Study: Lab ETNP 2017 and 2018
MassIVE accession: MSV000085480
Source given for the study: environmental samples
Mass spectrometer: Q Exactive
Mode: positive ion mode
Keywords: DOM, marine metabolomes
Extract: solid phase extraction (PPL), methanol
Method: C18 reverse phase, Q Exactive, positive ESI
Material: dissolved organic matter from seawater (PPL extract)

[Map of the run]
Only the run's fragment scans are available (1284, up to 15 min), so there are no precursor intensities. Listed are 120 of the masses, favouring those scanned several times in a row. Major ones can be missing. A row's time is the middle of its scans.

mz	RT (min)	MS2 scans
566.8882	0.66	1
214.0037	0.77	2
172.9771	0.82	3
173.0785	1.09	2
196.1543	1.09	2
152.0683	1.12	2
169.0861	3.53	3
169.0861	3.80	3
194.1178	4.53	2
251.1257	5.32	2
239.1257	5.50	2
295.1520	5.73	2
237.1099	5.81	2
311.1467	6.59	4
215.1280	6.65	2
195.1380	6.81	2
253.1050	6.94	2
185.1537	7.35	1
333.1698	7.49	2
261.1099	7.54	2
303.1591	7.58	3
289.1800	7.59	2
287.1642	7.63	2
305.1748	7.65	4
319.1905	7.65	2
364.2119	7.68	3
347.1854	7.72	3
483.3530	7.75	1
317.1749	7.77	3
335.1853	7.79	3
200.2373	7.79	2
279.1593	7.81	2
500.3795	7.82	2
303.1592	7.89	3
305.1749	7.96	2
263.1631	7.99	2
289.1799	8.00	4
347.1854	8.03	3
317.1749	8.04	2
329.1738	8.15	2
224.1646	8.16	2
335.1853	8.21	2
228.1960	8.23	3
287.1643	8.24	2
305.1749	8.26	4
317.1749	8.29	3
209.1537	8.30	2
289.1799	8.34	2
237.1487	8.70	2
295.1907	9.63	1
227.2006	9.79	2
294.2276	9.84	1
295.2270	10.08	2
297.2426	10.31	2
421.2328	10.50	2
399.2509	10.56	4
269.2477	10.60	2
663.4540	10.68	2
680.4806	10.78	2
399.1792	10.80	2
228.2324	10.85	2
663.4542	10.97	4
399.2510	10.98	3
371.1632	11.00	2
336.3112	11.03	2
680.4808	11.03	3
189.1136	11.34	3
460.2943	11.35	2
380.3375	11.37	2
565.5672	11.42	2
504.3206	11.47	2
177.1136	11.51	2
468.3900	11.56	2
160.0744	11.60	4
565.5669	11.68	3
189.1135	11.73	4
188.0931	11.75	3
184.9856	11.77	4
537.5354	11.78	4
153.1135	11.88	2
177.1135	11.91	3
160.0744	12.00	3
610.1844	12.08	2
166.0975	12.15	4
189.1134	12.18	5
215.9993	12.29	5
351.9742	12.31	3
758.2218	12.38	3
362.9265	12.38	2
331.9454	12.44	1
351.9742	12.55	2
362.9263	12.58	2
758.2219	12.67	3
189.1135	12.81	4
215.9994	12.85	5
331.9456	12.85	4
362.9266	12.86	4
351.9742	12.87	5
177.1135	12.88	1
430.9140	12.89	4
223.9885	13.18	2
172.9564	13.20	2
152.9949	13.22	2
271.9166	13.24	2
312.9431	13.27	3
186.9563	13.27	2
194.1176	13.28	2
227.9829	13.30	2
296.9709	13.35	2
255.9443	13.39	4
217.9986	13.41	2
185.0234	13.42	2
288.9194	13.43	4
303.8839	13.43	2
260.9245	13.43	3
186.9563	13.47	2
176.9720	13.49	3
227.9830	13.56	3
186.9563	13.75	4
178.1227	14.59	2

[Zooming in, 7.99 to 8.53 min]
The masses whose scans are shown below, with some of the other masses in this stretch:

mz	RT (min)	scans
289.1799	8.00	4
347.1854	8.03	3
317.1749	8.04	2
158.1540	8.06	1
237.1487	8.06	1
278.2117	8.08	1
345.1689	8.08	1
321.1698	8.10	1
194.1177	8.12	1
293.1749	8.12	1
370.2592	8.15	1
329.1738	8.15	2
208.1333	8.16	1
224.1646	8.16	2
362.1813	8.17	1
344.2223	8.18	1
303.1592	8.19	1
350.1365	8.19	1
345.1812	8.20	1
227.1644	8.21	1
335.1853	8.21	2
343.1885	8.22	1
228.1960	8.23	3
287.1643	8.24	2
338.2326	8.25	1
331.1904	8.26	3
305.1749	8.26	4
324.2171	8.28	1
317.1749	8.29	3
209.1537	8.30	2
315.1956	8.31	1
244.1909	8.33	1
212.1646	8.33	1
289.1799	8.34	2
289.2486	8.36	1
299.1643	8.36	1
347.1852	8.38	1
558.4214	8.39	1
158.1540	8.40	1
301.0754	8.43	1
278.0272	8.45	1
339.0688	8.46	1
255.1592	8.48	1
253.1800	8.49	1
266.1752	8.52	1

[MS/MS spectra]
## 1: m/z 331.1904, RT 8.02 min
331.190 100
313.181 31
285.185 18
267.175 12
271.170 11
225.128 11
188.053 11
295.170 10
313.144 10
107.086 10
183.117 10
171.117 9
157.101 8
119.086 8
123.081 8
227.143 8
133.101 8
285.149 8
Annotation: The ion is C20H27O4+. Estimated probability 1.00.

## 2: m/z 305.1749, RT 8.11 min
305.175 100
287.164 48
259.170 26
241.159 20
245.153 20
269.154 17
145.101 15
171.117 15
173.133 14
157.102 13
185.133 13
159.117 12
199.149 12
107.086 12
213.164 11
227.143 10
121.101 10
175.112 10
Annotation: The ion is C18H25O4+. Estimated probability 1.00.

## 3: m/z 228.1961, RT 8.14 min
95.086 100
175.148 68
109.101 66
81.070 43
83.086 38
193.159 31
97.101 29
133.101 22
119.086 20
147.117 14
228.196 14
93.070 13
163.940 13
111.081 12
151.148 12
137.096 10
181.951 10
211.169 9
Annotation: The ion is C13H26NO2+. Estimated probability 1.00. Likely class: Fatty Acyls.

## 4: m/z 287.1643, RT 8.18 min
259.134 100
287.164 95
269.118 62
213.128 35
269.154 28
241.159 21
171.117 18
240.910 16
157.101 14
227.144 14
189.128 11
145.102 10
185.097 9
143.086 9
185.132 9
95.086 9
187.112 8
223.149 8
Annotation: The ion is C18H23O3+. Estimated probability 1.00.

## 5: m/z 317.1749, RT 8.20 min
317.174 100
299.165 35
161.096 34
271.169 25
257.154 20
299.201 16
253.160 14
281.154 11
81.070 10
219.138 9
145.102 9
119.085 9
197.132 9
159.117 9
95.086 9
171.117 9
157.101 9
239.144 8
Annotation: The ion is C19H25O4+. Estimated probability 1.00.

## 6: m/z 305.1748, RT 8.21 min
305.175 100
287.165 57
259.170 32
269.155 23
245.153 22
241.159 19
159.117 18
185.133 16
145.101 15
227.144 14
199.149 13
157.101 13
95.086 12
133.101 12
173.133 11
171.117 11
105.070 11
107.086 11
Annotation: The ion is C18H25O4+. Estimated probability 1.00.

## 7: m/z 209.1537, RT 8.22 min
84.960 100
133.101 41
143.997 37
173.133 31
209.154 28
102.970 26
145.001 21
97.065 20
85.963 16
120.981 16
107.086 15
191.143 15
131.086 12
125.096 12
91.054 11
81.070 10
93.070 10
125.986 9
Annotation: Likely formula C13H20O2 ([M+H]+, ion C13H21O2+). Some main peaks are unassigned, so the spectrum may be mixed.

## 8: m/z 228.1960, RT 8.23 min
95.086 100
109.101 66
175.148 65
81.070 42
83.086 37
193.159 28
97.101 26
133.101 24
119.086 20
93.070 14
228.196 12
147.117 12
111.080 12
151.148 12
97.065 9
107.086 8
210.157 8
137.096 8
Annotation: The ion is C13H26NO2+. Estimated probability 1.00. Likely class: Fatty Acyls.

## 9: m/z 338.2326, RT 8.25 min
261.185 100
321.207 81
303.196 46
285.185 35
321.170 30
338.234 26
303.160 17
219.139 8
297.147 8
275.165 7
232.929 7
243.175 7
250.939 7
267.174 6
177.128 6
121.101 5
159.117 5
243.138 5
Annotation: Likely formula C19H28O4 ([M+NH4]+, ion C19H32NO4+). Estimated probability 0.99.

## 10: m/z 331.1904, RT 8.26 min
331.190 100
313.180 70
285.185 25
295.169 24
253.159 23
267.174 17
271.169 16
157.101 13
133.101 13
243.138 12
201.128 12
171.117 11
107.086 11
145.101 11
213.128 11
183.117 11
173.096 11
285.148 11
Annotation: The ion is C20H27O4+. Estimated probability 1.00.

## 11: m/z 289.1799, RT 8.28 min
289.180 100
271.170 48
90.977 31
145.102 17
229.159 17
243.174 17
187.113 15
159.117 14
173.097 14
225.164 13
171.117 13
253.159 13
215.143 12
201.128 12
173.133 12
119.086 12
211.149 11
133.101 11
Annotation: The ion is C18H25O3+. Estimated probability 1.00.

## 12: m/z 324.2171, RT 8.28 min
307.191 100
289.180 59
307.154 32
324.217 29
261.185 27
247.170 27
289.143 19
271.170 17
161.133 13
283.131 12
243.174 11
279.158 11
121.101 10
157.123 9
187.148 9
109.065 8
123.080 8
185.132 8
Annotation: Likely formula C18H26O4 ([M+NH4]+, ion C18H30NO4+). Estimated probability 0.97.

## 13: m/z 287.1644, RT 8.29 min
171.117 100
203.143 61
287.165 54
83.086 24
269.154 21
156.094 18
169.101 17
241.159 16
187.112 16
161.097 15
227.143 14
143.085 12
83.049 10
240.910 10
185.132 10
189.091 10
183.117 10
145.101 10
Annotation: The ion is C18H23O3+. Estimated probability 0.99.

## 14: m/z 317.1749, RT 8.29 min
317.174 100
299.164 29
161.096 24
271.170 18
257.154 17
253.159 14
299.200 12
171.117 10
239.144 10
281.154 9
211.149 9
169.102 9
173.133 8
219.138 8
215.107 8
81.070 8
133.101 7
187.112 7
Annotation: The ion is C19H25O4+. Estimated probability 1.00.

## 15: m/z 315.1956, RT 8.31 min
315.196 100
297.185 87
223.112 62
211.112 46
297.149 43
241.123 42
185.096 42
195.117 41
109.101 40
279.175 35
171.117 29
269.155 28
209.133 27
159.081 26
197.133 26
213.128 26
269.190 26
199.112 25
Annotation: The ion is C20H27O3+. Estimated probability 1.00.

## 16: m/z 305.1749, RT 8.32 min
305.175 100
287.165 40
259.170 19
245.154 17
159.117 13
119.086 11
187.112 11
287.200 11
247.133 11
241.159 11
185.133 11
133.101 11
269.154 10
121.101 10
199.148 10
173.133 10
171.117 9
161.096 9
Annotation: The ion is C18H25O4+. Estimated probability 1.00.

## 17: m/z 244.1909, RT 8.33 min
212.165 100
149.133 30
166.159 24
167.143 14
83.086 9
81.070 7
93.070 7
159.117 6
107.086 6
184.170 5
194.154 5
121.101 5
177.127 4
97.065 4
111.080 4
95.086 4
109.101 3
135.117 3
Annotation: Likely formula C13H25NO3 ([M+H]+, ion C13H26NO3+). Estimated probability 1.00. Likely class: Fatty Acyls.

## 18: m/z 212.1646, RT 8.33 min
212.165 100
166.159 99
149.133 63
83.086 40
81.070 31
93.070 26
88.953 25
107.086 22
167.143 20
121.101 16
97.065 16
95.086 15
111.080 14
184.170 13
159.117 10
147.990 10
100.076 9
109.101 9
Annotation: The ion is C12H22NO2+. Estimated probability 1.00.

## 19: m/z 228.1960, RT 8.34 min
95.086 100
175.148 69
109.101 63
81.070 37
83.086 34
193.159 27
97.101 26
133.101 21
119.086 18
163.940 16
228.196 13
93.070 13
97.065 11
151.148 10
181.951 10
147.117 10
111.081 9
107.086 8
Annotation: The ion is C13H26NO2+. Estimated probability 1.00. Likely class: Fatty Acyls.

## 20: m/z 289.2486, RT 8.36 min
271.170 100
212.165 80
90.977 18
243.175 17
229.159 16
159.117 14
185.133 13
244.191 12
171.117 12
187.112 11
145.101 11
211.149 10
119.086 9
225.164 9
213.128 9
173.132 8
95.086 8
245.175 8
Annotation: Tentative composition C15H33N2O3+. A better scan would help confirm this. Some main peaks are unassigned, so the spectrum may be mixed.

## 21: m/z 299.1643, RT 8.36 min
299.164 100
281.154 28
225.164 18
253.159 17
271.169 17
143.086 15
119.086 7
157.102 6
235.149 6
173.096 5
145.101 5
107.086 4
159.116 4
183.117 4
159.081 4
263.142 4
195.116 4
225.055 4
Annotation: The ion is C19H23O3+. Estimated probability 1.00.

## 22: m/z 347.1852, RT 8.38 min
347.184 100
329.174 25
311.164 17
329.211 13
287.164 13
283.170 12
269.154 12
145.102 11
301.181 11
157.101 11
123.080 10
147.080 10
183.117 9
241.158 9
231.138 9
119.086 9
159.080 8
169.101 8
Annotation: The ion is C20H27O5+. Estimated probability 0.99.

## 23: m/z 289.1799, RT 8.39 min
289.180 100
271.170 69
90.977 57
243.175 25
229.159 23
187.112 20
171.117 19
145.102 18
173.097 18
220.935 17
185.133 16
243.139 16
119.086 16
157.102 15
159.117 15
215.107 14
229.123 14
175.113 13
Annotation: Comes out with scan 12, and together they fit one molecule, C18H26O4, as [M+NH4]+ there and [M+H-H2O]+ here. So this ion is probably C18H25O3+.

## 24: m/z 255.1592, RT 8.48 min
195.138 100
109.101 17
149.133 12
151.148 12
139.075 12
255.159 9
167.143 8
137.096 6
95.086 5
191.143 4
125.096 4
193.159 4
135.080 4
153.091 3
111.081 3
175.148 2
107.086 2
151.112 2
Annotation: The ion is C14H23O4+. Estimated probability 0.99.

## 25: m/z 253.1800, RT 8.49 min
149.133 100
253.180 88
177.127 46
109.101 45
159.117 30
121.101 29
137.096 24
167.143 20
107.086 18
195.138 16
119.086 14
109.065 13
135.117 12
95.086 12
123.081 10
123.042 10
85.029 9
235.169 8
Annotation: Likely formula C15H24O3 ([M+H]+, ion C15H25O3+). Estimated probability 0.88.

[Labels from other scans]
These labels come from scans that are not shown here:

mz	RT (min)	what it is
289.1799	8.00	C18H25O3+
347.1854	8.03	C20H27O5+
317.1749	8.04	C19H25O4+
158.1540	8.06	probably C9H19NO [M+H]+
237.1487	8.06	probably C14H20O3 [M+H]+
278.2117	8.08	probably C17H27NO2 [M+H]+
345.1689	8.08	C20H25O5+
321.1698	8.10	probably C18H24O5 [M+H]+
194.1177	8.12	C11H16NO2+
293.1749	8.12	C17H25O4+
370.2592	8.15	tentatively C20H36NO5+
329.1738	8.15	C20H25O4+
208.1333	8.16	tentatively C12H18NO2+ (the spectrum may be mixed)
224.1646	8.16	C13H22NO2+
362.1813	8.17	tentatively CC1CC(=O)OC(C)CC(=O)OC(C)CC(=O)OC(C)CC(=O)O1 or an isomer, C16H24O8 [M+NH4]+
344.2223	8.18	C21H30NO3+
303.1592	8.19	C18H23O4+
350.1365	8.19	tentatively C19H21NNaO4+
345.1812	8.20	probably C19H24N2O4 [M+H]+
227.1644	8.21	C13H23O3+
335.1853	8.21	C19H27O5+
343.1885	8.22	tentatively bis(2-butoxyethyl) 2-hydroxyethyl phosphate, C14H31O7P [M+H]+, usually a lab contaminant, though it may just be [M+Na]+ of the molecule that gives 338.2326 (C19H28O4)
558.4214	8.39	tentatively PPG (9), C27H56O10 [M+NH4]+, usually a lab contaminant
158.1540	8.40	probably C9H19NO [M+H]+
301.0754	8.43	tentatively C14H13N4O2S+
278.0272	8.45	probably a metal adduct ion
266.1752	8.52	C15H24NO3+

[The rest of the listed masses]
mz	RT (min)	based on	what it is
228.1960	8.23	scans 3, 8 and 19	C13H26NO2+
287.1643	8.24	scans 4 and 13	C18H23O3+
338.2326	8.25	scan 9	probably C19H28O4 [M+NH4]+
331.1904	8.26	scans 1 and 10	C20H27O4+
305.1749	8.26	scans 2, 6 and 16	C18H25O4+
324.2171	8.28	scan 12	probably C18H26O4 [M+NH4]+
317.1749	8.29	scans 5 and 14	C19H25O4+
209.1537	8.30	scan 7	probably C13H20O2 [M+H]+ (the spectrum may be mixed)
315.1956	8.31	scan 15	C20H27O3+
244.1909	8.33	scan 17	probably C13H25NO3 [M+H]+
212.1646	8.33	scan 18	C12H22NO2+
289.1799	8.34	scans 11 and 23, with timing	probably [M+H-H2O]+ of the molecule that gives 324.2171 (C18H26O4)
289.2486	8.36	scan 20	tentatively C15H33N2O3+ (the spectrum may be mixed)
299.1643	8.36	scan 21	C19H23O3+
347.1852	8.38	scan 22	C20H27O5+
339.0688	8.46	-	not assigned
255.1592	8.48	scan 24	C14H23O4+
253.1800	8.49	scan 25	probably C15H24O3 [M+H]+

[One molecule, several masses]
- At 8.28 min, 2 masses probably come from one molecule, C18H26O4: 324.2171 [M+NH4]+ and 289.1799 [M+H-H2O]+.